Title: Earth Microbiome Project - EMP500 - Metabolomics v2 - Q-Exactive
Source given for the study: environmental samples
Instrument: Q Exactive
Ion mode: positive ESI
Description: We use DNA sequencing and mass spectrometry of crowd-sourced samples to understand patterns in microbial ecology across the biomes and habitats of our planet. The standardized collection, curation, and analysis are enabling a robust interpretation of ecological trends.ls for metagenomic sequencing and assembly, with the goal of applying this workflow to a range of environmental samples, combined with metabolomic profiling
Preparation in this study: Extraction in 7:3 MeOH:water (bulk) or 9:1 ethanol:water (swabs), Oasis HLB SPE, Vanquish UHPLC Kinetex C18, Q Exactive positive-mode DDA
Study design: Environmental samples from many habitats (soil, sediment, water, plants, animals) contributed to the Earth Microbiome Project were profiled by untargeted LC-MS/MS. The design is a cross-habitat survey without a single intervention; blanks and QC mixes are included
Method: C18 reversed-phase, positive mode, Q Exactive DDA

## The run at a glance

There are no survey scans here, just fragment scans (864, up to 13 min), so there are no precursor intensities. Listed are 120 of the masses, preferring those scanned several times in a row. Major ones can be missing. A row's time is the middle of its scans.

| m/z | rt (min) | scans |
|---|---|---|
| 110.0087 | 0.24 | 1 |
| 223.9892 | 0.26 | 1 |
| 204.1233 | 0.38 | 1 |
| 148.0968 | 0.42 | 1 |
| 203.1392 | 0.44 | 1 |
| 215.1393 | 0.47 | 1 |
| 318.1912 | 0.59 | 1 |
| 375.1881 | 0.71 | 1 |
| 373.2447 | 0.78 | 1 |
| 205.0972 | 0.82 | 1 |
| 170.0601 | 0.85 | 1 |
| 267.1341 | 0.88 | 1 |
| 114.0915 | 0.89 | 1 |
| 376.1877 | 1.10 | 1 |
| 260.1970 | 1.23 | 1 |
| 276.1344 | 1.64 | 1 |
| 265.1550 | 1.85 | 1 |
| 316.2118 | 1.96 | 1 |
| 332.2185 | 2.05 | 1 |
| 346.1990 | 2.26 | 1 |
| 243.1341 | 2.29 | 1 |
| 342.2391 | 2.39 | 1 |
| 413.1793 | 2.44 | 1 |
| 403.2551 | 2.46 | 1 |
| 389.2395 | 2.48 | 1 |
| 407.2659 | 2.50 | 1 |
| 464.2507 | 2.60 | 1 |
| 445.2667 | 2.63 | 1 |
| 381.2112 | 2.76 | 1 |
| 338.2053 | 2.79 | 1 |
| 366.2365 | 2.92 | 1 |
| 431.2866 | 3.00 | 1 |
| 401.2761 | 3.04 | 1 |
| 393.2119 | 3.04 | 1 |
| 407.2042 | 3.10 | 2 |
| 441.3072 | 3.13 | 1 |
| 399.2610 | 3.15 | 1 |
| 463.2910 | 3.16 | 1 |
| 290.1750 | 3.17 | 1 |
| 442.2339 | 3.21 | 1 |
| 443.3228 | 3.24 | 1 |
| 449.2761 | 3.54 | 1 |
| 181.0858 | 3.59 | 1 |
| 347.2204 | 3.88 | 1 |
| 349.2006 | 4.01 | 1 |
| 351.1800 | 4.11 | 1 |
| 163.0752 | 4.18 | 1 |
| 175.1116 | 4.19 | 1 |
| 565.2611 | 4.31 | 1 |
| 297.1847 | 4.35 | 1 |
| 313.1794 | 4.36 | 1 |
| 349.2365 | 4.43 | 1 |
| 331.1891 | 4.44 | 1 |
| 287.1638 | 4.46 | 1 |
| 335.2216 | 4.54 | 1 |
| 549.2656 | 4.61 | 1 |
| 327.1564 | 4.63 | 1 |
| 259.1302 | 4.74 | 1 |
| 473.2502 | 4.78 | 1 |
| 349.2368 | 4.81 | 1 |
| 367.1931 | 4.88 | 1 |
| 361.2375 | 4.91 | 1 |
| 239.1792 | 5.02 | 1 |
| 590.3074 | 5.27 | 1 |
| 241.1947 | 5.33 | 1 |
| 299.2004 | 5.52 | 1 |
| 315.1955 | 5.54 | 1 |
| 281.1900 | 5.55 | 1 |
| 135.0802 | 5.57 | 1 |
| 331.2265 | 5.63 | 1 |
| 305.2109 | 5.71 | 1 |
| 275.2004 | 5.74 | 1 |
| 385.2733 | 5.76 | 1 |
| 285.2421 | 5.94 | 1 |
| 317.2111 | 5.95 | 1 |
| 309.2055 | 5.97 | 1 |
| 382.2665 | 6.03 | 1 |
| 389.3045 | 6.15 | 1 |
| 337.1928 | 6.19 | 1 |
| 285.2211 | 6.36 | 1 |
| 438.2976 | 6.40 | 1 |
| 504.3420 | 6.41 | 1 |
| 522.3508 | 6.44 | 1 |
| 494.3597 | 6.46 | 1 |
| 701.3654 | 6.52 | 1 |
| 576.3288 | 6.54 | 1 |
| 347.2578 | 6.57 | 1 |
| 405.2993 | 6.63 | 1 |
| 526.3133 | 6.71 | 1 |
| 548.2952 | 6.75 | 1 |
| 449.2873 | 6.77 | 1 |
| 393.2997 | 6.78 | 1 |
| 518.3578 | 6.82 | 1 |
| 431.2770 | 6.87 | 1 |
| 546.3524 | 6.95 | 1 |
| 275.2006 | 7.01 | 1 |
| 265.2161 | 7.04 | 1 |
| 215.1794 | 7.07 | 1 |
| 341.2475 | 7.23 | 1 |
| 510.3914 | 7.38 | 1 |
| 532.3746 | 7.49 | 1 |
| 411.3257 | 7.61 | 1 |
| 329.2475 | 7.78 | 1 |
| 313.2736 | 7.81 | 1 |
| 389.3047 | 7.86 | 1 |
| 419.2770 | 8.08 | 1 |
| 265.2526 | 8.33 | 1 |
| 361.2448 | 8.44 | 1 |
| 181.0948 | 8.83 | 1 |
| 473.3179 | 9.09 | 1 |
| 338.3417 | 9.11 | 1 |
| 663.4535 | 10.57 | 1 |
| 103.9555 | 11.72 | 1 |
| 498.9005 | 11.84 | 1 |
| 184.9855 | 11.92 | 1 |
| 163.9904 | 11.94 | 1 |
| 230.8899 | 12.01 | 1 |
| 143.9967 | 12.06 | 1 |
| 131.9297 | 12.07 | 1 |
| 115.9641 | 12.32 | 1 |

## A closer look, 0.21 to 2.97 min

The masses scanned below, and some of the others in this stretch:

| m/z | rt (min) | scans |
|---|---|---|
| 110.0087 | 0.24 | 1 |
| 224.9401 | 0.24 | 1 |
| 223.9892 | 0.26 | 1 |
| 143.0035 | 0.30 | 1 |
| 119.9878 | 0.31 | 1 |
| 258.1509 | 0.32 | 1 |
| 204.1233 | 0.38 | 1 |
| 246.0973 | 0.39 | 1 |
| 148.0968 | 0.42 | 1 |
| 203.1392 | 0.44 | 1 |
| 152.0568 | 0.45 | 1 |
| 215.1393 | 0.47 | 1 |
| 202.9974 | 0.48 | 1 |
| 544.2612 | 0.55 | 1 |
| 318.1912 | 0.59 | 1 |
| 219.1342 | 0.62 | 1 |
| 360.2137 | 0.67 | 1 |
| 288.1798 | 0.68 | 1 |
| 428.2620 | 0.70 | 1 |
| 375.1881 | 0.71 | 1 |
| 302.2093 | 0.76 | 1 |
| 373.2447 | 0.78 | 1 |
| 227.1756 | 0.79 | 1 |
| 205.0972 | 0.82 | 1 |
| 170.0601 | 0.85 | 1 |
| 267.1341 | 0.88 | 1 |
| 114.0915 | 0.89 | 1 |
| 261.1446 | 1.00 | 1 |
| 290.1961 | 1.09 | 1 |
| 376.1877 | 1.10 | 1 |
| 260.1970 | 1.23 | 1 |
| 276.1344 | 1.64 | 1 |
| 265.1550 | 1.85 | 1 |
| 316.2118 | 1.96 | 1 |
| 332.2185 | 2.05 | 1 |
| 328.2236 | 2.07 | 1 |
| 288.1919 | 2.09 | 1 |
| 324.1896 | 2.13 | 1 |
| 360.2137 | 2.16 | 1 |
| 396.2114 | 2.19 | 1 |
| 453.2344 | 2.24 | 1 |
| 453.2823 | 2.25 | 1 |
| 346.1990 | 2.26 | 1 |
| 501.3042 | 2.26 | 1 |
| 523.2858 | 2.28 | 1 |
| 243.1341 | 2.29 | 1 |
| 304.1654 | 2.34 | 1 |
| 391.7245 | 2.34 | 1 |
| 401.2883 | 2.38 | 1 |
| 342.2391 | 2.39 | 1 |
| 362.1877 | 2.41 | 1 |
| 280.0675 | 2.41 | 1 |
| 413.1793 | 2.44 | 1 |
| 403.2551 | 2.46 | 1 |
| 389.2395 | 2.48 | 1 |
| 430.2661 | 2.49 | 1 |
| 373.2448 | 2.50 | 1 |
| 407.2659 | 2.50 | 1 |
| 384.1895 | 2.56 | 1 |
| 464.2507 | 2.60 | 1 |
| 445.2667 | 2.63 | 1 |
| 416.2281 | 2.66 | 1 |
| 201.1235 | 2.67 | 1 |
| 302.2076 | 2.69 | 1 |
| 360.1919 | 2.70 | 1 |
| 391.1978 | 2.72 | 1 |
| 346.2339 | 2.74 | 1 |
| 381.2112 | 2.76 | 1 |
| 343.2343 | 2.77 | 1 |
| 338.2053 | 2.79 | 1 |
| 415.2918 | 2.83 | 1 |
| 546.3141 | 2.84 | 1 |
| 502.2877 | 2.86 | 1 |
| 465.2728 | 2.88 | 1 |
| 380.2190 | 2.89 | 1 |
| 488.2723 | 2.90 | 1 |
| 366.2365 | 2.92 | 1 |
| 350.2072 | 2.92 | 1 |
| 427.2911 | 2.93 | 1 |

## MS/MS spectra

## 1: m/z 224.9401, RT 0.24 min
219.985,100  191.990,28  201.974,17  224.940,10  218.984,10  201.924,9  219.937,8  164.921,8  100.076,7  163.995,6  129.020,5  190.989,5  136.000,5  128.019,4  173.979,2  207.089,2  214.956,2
Reads as inorganic or metal-containing ion. A better scan would help confirm this. Estimated probability 0.78.

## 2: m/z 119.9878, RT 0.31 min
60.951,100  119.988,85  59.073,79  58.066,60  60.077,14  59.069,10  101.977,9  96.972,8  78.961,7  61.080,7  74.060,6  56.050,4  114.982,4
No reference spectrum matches. No formula scored well.

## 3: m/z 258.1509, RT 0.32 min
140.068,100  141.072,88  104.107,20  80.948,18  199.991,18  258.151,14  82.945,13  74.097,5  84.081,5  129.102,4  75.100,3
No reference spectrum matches. No formula scored well. Low-mass fragments fit 104.107 C5H14NO+, 74.097 C4H12N+. Possible markers: 104.107 (choline).

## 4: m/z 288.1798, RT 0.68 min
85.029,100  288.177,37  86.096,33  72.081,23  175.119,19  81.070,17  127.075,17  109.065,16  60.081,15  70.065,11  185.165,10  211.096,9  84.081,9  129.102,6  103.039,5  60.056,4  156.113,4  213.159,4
Lipid: CAR 7:1;O (C14H25NO5, [M+H]+). The places of the oxygens and of any double bond are not determined.
Assigned peaks: 211.096 C11H15O4+; 127.075 C7H11O2+; 109.065 C7H9O+; 103.039 C4H7O3+; 86.096 C5H12N+; 85.029 C4H5O2+; 84.081 C5H10N+; 81.070 C6H9+; 72.081 C4H10N+; 70.065 C4H8N+; 60.081 C3H10N+

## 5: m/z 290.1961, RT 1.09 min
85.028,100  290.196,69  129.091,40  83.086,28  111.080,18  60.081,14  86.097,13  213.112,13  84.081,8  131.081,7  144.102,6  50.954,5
CAR 7:0;O, C14H27NO5, [M+H]+; acylcarnitine by its class-specific fragments.
Assigned peaks: 290.196 precursor; 213.112 C11H17O4+; 144.102 C7H14NO2+; 129.091 C7H13O2+; 111.080 C7H11O+; 86.097 C5H12N+; 85.028 C4H5O2+; 84.081 C5H10N+; 83.086 C6H11+; 60.081 C3H10N+

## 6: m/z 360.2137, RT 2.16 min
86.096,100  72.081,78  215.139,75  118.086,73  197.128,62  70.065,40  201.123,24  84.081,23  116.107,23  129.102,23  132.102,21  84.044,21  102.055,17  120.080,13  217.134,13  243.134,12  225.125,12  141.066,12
[M+H]+ of C16H29N3O6; a weak lead is Glu-Ile-Val, CCC(C)C(NC(=O)C(N)CCC(=O)O)C(=O)NC(C(=O)O)C(C)C or something close to it. Estimated probability 0.51. Class: Polypeptides.
Candidates for C16H29N3O6 [M+H]+, with the chance of each: Glu-Ile-Val, CCC(C)C(NC(=O)C(N)CCC(=O)O)C(=O)NC(C(=O)O)C(C)C (0.34); Glu-Leu-Val, CC(C)CC(NC(=O)C(N)CCC(=O)O)C(=O)NC(C(=O)O)C(C)C (0.09); none of these (0.57)
Assigned peaks: 243.134 C11H19N2O4+; 225.125 C14H15N3+•; 217.134 C13H17N2O+; 215.139 C10H19N2O3+; 201.123 C9H17N2O3+; 197.128 C10H17N2O2+; 141.066 C6H9N2O2+; 132.102 C6H14NO2+; 129.102 C6H13N2O+; 120.080 C8H10N+; 118.086 C5H12NO2+; 116.107 C6H14NO+; 102.055 C4H8NO2+; 86.096 C5H12N+; 84.081 C5H10N+; 84.044 C4H6NO+; 72.081 C4H10N+; 70.065 C4H8N+

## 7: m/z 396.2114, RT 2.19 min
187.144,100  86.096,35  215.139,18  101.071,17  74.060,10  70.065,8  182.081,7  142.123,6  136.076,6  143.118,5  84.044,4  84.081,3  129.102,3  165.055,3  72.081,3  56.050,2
Likely formula C19H29N3O6 ([M+H]+, ion C19H30N3O6+). Estimated probability 1.00. Class: Polypeptides.
Candidates for C19H29N3O6 [M+H]+, with the chance of each: Thr-Leu-Tyr, CC(C)CC(NC(=O)C(N)C(C)O)C(=O)NC(Cc1ccc(O)cc1)C(=O)O (0.27); Thr-Ile-Tyr, CCC(C)C(NC(=O)C(N)C(C)O)C(=O)NC(Cc1ccc(O)cc1)C(=O)O (0.11); none of these (0.62)
Assigned peaks: 215.139 C10H19N2O3+; 187.144 C9H19N2O2+; 182.081 C9H12NO3+; 143.118 C7H15N2O+; 142.123 C8H16NO+; 136.076 C8H10NO+; 101.071 C4H9N2O+; 86.096 C5H12N+; 84.044 C4H6NO+; 74.060 C3H8NO+; 70.065 C4H8N+

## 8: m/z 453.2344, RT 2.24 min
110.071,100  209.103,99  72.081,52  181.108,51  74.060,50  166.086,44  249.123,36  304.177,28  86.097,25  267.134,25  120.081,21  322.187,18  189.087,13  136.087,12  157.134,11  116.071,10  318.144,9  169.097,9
Likely formula C21H32N4O7 ([M+H]+, ion C21H33N4O7+). Estimated probability 0.74.
Assigned peaks: 322.187 C14H28NO7+; 318.144 C16H20N3O4+; 304.177 C14H26NO6+; 267.134 C13H19N2O4+; 249.123 C13H17N2O3+; 209.103 C9H13N4O2+; 189.087 C7H13N2O4+; 181.108 C8H13N4O+; 169.097 C8H13N2O2+; 166.086 C9H12NO2+; 157.134 C8H17N2O+; 136.087 C7H10N3+; 120.081 C8H10N+; 116.071 C5H10NO2+; 110.071 C5H8N3+; 86.097 C5H12N+; 74.060 C3H8NO+; 72.081 C4H10N+

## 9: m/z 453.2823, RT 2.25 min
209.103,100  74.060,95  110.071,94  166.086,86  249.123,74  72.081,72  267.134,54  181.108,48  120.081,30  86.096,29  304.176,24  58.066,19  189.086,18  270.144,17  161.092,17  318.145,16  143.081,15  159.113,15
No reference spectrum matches. Ranked ion formulas (unconfirmed): C21H37N6O5+ 0.23. Low-mass fragments fit 161.092 C6H13N2O3+, 159.113 C7H15N2O2+, 143.081 C6H11N2O2+, 120.081 C8H10N+, 110.071 C5H8N3+, 86.096 C5H12N+, 74.060 C3H8NO+, 72.081 C4H10N+, 58.066 C3H8N+. Possible markers: 120.081 (phenylalanine immonium), 110.071 (histidine immonium), 86.096 (leucine or isoleucine immonium).

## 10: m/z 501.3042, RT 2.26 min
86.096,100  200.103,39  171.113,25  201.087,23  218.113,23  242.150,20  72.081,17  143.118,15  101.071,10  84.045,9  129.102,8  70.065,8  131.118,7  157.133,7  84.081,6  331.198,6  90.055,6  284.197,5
Likely formula C22H40N6O7 ([M+H]+, ion C22H41N6O7+). Estimated probability 0.73.
Assigned peaks: 331.198 C14H27N4O5+; 284.197 C14H26N3O3+; 242.150 C11H20N3O3+; 218.113 C8H16N3O4+; 201.087 C8H13N2O4+; 200.103 C8H14N3O3+; 171.113 C8H15N2O2+; 157.133 C8H17N2O+; 143.118 C7H15N2O+; 131.118 C6H15N2O+; 129.102 C6H13N2O+; 101.071 C4H9N2O+; 90.055 C3H8NO2+; 86.096 C5H12N+; 84.081 C5H10N+; 84.045 C4H6NO+; 72.081 C4H10N+; 70.065 C4H8N+

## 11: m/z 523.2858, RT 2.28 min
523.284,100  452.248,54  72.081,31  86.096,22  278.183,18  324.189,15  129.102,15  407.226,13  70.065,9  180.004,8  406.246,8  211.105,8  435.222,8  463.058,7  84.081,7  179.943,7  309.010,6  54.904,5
Elutes with scan 10, and the two masses fit one molecule, C22H40N6O7, as [M+H]+ there and [M+Na]+ here. That would make the ion C22H40N6NaO7+.
Assigned peaks: 523.284 precursor; 452.248 C19H35N5NaO6+ (loss of C3H5NO); 406.246 C20H32N5O4+; 278.183 C10H24N5O4+; 211.105 C8H16N2NaO3+; 129.102 C6H13N2O+; 86.096 C5H12N+; 84.081 C5H10N+; 72.081 C4H10N+; 70.065 C4H8N+

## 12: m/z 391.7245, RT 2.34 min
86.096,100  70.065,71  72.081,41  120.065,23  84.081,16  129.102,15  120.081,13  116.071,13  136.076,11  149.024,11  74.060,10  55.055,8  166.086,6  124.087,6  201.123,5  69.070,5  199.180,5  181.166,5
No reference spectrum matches. No formula scored well. Low-mass fragments fit 136.076 C8H10NO+, 129.102 C6H13N2O+, 124.087 C6H10N3+, 120.081 C8H10N+, 120.065 C4H10NO3+, 116.071 C5H10NO2+, 86.096 C5H12N+, 84.081 C5H10N+, 74.060 C3H8NO+, 72.081 C4H10N+, 70.065 C4H8N+, 55.055 C4H7+. Possible markers: 86.096 (leucine or isoleucine immonium), 84.081 (lysine or pipecolate immonium), 70.065 (proline immonium).

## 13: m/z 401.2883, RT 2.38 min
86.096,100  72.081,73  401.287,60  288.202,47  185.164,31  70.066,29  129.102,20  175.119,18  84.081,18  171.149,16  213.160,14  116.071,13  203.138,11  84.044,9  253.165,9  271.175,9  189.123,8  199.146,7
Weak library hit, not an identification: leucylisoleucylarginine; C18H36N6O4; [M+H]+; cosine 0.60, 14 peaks. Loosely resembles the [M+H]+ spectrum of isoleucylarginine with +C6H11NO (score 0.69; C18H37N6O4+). No formula scored well. Low-mass fragments fit 171.149 C9H19N2O+, 129.102 C6H13N2O+, 116.071 C5H10NO2+, 86.096 C5H12N+, 84.081 C5H10N+, 84.044 C4H6NO+, 72.081 C4H10N+, 70.066 C4H8N+. Possible markers: 86.096 (leucine or isoleucine immonium), 84.081 (lysine or pipecolate immonium), 70.066 (proline immonium).

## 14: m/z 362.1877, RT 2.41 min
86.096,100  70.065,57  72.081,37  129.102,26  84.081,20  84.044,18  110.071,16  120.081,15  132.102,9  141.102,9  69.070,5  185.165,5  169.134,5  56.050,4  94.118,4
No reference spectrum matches. Ranked ion formulas (unconfirmed): C22H24N3O2+ 0.12. Low-mass fragments fit 141.102 C7H13N2O+, 132.102 C6H14NO2+, 129.102 C6H13N2O+, 120.081 C8H10N+, 110.071 C5H8N3+, 86.096 C5H12N+, 84.081 C5H10N+, 84.044 C4H6NO+, 72.081 C4H10N+, 70.065 C4H8N+, 69.070 C5H9+. Possible markers: 120.081 (phenylalanine immonium), 110.071 (histidine immonium), 86.096 (leucine or isoleucine immonium).

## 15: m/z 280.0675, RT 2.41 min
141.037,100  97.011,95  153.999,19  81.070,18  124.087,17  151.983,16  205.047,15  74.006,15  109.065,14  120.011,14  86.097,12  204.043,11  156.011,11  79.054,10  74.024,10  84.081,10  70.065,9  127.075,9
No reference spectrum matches. Ranked ion formulas (unconfirmed): C10H18NO4S2+ 0.85. Top candidate: [M+H]+ of C10H17NO4S2. If C10H18NO4S2+: fragments: 156.011 C6H6NO2S+, 153.999 C3H8NO2S2+, 151.983 C3H6NO2S2+, 141.037 C7H9OS+, 127.075 C7H11O2+, 120.011 C3H6NO2S+, 109.065 C7H9O+, 97.011 C5H5S+, 86.097 C5H12N+, 84.081 C5H10N+, 81.070 C6H9+, 79.054 C6H7+, 74.024 C2H4NO2+, 74.006 C2H4NS+, 70.065 C4H8N+.

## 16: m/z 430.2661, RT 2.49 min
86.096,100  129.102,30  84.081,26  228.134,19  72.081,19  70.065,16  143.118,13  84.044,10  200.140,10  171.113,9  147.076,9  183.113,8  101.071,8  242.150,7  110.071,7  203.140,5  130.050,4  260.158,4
Likely formula C19H35N5O6 ([M+H]+, ion C19H36N5O6+). Estimated probability 0.88.
Assigned peaks: 242.150 C11H20N3O3+; 228.134 C10H18N3O3+; 203.140 C9H19N2O3+; 200.140 C9H18N3O2+; 183.113 C9H15N2O2+; 171.113 C8H15N2O2+; 147.076 C5H11N2O3+; 143.118 C7H15N2O+; 130.050 C5H8NO3+; 129.102 C6H13N2O+; 110.071 C5H8N3+; 101.071 C4H9N2O+; 86.096 C5H12N+; 84.081 C5H10N+; 84.044 C4H6NO+; 72.081 C4H10N+; 70.065 C4H8N+

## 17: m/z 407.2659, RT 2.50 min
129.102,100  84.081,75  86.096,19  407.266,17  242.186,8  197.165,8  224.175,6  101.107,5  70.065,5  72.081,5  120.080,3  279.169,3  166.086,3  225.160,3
Likely formula C21H34N4O4 ([M+H]+, ion C21H35N4O4+). Estimated probability 0.99. Class: Polypeptides.
Candidates for C21H34N4O4 [M+H]+, with the chance of each: Lys-Leu-Phe, CC(C)CC(NC(=O)C(N)CCCCN)C(=O)NC(Cc1ccccc1)C(=O)O (0.17); Lys-Ile-Phe, CCC(C)C(NC(=O)C(N)CCCCN)C(=O)NC(Cc1ccccc1)C(=O)O (0.12); Leu-Lys-Phe, CC(C)CC(N)C(=O)NC(CCCCN)C(=O)NC(Cc1ccccc1)C(=O)O (0.05); none of these (0.66)
Assigned peaks: 407.266 precursor; 242.186 C12H24N3O2+; 224.175 C12H22N3O+; 197.165 C11H21N2O+; 129.102 C6H13N2O+; 101.107 C5H13N2+; 86.096 C5H12N+; 84.081 C5H10N+; 72.081 C4H10N+; 70.065 C4H8N+

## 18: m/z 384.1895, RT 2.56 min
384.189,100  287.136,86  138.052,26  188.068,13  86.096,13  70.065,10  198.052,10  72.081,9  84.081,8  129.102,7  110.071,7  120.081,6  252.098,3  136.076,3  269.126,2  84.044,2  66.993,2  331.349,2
[M+Na]+ of C19H27N3O4; a weak lead is Phe-Val-Pro, CC(C)C(NC(=O)C(N)Cc1ccccc1)C(=O)N1CCCC1C(=O)O or something close to it. Estimated probability 0.60. Class: Carboxylic acids and derivatives.
Assigned peaks: 384.189 precursor; 287.136 C14H20N2NaO3+ (loss of C5H7NO); 198.052 C10H9NNaO2+; 188.068 C9H11NNaO2+; 138.052 C5H9NNaO2+; 129.102 C6H13N2O+; 120.081 C8H10N+; 110.071 C5H8N3+; 86.096 C5H12N+; 84.081 C5H10N+; 72.081 C4H10N+; 70.065 C4H8N+

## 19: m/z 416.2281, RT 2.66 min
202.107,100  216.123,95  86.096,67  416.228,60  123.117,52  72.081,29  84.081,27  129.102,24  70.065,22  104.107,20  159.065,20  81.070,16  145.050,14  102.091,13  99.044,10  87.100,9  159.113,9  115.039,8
Likely formula C20H33NO8 ([M+H]+, ion C20H34NO8+). A better scan would help confirm this. Estimated probability 0.89.
Assigned peaks: 416.228 precursor; 216.123 C10H18NO4+; 202.107 C9H16NO4+; 159.065 C7H11O4+; 145.050 C6H9O4+; 123.117 C9H15+; 115.039 C5H7O3+; 104.107 C5H14NO+; 102.091 C5H12NO+; 99.044 C5H7O2+; 86.096 C5H12N+; 84.081 C5H10N+; 81.070 C6H9+; 72.081 C4H10N+; 70.065 C4H8N+

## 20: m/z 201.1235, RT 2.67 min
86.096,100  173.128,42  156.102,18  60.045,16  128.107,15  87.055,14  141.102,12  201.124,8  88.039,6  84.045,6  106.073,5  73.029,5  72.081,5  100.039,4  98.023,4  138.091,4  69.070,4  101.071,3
Likely formula C9H16N2O3 ([M+H]+, ion C9H17N2O3+). Estimated probability 0.87. Class: Carboxylic acids and derivatives.
Candidates for C9H16N2O3 [M+H]+, with the chance of each: Cyclo-(Ile-Ser), CCC(C)C1NC(=O)C(CO)NC1=O (0.23); CC(C)CC1N=C(O)C(CO)N=C1O (0.19); none of these (0.58)
Assigned peaks: 201.124 precursor; 173.128 C8H17N2O2+ (loss of CO); 156.102 C8H14NO2+ (loss of CH3NO); 141.102 C7H13N2O+ (loss of C2H4O2); 128.107 C7H14NO+ (loss of C2H3NO2); 100.039 C4H6NO2+; 98.023 C4H4NO2+; 88.039 C3H6NO2+; 87.055 C3H7N2O+; 86.096 C5H12N+; 84.045 C4H6NO+; 73.029 C3H5O2+; 72.081 C4H10N+; 60.045 C2H6NO+

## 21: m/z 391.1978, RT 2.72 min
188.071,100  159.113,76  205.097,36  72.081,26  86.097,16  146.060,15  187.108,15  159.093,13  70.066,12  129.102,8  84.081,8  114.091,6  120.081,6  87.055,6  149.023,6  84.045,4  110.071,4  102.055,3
Likely formula C19H26N4O5 ([M+H]+, ion C19H27N4O5+). Estimated probability 1.00.
Candidates for C19H26N4O5 [M+H]+, with the chance of each: CC(C)C(N)C(=O)NC(CO)C(=O)NC(Cc1c[nH]c2ccccc12)C(=O)O (0.21); CC(C)C(NC(=O)C(N)CO)C(=O)NC(Cc1c[nH]c2ccccc12)C(=O)O (0.03); none of these (0.76)
Assigned peaks: 205.097 C11H13N2O2+; 188.071 C11H10NO2+; 187.108 C8H15N2O3+; 159.113 C7H15N2O2+; 149.023 C8H5O3+; 146.060 C9H8NO+; 129.102 C6H13N2O+; 120.081 C8H10N+; 114.091 C6H12NO+; 87.055 C3H7N2O+; 86.097 C5H12N+; 84.081 C5H10N+; 72.081 C4H10N+; 70.066 C4H8N+

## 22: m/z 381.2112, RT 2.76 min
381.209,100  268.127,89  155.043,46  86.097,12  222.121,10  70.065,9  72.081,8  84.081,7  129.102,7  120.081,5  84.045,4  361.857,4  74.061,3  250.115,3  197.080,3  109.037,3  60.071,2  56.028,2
Likely formula C16H30N4O5 ([M+Na]+, ion C16H30N4NaO5+). Estimated probability 0.71.
Assigned peaks: 381.209 precursor; 268.127 C10H19N3NaO4+; 222.121 C9H17N3NaO2+; 155.043 C4H8N2NaO3+; 129.102 C6H13N2O+; 120.081 C8H10N+; 86.097 C5H12N+; 84.081 C5H10N+; 84.045 C4H6NO+; 72.081 C4H10N+; 70.065 C4H8N+

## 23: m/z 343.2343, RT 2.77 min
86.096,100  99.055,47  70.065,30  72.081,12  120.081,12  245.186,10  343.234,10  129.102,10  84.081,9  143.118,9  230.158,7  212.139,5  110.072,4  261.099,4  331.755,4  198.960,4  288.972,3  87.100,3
Ion formula probably C16H31N4O4+. This ion alone may not settle the call. Estimated probability 0.57.
Assigned peaks: 343.234 precursor; 245.186 C12H25N2O3+ (loss of C4H6N2O); 212.139 C10H18N3O2+; 143.118 C7H15N2O+; 129.102 C6H13N2O+; 120.081 C8H10N+; 110.072 C5H8N3+; 99.055 C4H7N2O+; 86.096 C5H12N+; 84.081 C5H10N+; 72.081 C4H10N+; 70.065 C4H8N+

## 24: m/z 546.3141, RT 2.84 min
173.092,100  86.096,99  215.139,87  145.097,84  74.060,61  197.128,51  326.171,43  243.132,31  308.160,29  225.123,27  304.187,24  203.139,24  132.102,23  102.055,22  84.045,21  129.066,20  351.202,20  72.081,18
Likely formula C24H43N5O9 ([M+H]+, ion C24H44N5O9+). Estimated probability 0.87.
Assigned peaks: 326.171 C15H24N3O5+; 308.160 C15H22N3O4+; 304.187 C13H26N3O5+; 243.132 C9H17N5O3+•; 225.123 C11H17N2O3+; 215.139 C10H19N2O3+; 203.139 C9H19N2O3+; 197.128 C10H17N2O2+; 173.092 C7H13N2O3+; 145.097 C6H13N2O2+; 132.102 C6H14NO2+; 129.066 C5H9N2O2+; 102.055 C4H8NO2+; 86.096 C5H12N+; 84.045 C4H6NO+; 74.060 C3H8NO+; 72.081 C4H10N+

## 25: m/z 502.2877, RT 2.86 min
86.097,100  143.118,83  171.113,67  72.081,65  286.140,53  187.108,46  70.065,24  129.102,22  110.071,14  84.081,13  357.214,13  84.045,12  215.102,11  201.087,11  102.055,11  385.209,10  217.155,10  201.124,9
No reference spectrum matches. Ranked ion formulas (unconfirmed): C22H40N5O8+ 0.17. Low-mass fragments fit 171.113 C8H15N2O2+, 143.118 C7H15N2O+, 129.102 C6H13N2O+, 110.071 C5H8N3+, 102.055 C4H8NO2+, 86.097 C5H12N+, 84.081 C5H10N+, 84.045 C4H6NO+, 72.081 C4H10N+, 70.065 C4H8N+. Possible markers: 86.097 (leucine or isoleucine immonium), 70.065 (proline immonium).

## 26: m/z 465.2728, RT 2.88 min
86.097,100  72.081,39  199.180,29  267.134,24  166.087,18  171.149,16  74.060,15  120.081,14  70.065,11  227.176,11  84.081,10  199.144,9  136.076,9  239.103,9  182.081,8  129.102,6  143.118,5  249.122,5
Ion formula probably C23H37N4O6+. A better scan would help confirm this. Estimated probability 0.66.
Assigned peaks: 267.134 C13H19N2O4+; 239.103 C11H15N2O4+; 227.176 C12H23N2O2+; 199.180 C11H23N2O+; 199.144 C10H19N2O2+; 182.081 C9H12NO3+; 171.149 C9H19N2O+; 166.087 C9H12NO2+; 143.118 C7H15N2O+; 136.076 C8H10NO+; 129.102 C6H13N2O+; 120.081 C8H10N+; 86.097 C5H12N+; 84.081 C5H10N+; 74.060 C3H8NO+; 72.081 C4H10N+; 70.065 C4H8N+

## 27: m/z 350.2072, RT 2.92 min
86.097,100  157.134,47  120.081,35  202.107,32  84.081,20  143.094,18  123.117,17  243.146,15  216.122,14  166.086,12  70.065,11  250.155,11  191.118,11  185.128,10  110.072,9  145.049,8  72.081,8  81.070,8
Likely formula C18H27N3O4 ([M+H]+, ion C18H28N3O4+). Estimated probability 0.97. Class: Polypeptides.
Candidates for C18H27N3O4 [M+H]+, with the chance of each: Leu-Ala-Phe, CC(C)CC(N)C(=O)NC(C)C(=O)NC(Cc1ccccc1)C(=O)O (0.07); Ile-Ala-Phe, CCC(C)C(N)C(=O)NC(C)C(=O)NC(Cc1ccccc1)C(=O)O (0.06); none of these (0.87)
Assigned peaks: 250.155 C13H20N3O2+; 216.122 C10H18NO4+; 202.107 C9H16NO4+; 191.118 C11H15N2O+; 185.128 C9H17N2O2+; 166.086 C9H12NO2+; 157.134 C8H17N2O+; 145.049 C6H9O4+; 123.117 C9H15+; 120.081 C8H10N+; 110.072 C5H8N3+; 86.097 C5H12N+; 84.081 C5H10N+; 81.070 C6H9+; 72.081 C4H10N+; 70.065 C4H8N+

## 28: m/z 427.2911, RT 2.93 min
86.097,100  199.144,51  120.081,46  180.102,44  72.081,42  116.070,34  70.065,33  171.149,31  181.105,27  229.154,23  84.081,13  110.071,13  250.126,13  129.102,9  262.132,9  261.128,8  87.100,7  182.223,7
Ion formula probably C21H39N4O5+. Estimated probability 0.56.
Assigned peaks: 229.154 C11H21N2O3+; 199.144 C10H19N2O2+; 180.102 C10H14NO2+; 171.149 C9H19N2O+; 129.102 C6H13N2O+; 120.081 C8H10N+; 116.070 C5H10NO2+; 110.071 C5H8N3+; 86.097 C5H12N+; 84.081 C5H10N+; 72.081 C4H10N+; 70.065 C4H8N+

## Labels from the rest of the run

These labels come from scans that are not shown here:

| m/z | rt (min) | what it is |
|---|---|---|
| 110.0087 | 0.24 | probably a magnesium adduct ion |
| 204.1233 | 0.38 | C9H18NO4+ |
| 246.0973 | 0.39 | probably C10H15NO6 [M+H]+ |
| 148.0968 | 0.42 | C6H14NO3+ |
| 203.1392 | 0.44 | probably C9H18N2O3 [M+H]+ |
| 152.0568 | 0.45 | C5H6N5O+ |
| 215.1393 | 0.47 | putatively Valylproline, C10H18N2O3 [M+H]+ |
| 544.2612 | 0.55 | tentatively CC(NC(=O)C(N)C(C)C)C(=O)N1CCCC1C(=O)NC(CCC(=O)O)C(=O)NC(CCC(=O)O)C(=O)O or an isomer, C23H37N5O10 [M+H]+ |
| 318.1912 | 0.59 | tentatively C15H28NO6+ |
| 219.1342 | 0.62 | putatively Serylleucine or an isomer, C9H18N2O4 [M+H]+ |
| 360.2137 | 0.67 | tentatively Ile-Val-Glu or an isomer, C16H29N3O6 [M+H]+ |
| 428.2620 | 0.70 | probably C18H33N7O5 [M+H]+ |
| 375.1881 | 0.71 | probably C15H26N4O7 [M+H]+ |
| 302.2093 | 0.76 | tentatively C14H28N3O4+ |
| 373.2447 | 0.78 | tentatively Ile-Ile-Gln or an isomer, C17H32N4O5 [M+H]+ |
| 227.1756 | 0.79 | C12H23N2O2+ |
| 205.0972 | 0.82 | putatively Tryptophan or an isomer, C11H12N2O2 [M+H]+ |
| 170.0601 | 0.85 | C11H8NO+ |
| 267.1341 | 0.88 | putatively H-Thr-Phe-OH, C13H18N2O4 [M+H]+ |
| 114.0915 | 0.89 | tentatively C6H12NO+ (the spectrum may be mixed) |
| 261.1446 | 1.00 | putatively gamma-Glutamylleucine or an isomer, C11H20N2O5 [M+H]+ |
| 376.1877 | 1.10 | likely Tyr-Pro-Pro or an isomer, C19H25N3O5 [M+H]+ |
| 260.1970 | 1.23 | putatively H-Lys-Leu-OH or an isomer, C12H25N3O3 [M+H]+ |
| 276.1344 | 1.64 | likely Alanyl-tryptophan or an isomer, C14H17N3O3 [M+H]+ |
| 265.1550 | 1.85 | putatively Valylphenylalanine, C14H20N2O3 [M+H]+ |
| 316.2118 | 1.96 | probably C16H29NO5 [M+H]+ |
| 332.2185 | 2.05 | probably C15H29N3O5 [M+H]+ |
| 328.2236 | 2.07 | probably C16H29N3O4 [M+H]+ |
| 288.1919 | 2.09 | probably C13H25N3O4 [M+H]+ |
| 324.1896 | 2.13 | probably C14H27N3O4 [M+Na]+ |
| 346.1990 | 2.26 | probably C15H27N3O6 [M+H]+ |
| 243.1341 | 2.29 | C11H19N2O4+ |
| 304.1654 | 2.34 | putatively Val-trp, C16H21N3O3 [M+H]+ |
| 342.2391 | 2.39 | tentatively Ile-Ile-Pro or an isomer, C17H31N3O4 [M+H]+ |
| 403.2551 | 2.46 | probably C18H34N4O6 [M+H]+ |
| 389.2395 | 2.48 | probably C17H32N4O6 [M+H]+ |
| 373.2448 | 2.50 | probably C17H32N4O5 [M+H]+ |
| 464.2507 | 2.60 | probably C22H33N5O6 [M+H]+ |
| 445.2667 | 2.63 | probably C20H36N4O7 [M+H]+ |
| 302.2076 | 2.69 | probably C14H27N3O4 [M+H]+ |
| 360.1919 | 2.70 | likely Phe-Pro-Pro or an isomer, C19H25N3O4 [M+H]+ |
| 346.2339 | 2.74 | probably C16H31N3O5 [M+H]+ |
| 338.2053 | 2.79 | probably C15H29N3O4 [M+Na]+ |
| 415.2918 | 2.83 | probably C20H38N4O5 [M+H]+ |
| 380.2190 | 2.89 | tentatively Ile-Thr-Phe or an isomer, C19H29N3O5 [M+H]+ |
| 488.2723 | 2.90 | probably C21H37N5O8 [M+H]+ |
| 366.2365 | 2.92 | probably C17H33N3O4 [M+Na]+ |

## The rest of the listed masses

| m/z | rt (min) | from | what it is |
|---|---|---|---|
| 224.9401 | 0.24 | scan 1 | probably an inorganic or metal-containing ion |
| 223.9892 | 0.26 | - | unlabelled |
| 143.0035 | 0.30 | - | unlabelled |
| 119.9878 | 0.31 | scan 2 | unlabelled |
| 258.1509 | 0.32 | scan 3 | unlabelled |
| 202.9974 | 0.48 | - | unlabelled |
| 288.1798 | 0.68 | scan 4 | CAR 7:1;O, C14H25NO5 [M+H]+ |
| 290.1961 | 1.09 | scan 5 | CAR 7:0;O, C14H27NO5 [M+H]+ |
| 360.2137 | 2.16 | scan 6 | tentatively Glu-Ile-Val or an isomer, C16H29N3O6 [M+H]+ |
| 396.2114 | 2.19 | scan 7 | probably C19H29N3O6 [M+H]+ |
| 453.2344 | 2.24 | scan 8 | probably C21H32N4O7 [M+H]+ |
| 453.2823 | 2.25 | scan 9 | unlabelled |
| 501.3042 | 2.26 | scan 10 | probably C22H40N6O7 [M+H]+ |
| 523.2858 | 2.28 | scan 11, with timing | probably [M+Na]+ of the molecule that gives 501.3042 (C22H40N6O7) |
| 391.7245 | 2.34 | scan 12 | unlabelled |
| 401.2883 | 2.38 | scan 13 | unlabelled |
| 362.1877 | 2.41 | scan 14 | unlabelled |
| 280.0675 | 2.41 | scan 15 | unlabelled |
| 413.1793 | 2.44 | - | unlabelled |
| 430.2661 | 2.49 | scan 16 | probably C19H35N5O6 [M+H]+ |
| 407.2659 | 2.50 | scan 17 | probably C21H34N4O4 [M+H]+ |
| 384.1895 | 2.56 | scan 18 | tentatively Phe-Val-Pro or an isomer, C19H27N3O4 [M+Na]+ |
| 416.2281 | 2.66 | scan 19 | probably C20H33NO8 [M+H]+ |
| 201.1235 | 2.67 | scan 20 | probably C9H16N2O3 [M+H]+ |
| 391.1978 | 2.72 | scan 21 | probably C19H26N4O5 [M+H]+ |
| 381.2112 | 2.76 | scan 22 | probably C16H30N4O5 [M+Na]+ |
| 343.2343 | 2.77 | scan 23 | tentatively C16H31N4O4+ |
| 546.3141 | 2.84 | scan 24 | probably C24H43N5O9 [M+H]+ |
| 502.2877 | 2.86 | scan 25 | unlabelled |
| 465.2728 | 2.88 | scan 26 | tentatively C23H37N4O6+ |
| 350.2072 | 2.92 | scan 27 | probably C18H27N3O4 [M+H]+ |
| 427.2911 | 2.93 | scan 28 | tentatively C21H39N4O5+ |

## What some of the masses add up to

- At 2.26 min, 2 masses probably come from one molecule, C22H40N6O7: 501.3042 [M+H]+ and 523.2858 [M+Na]+.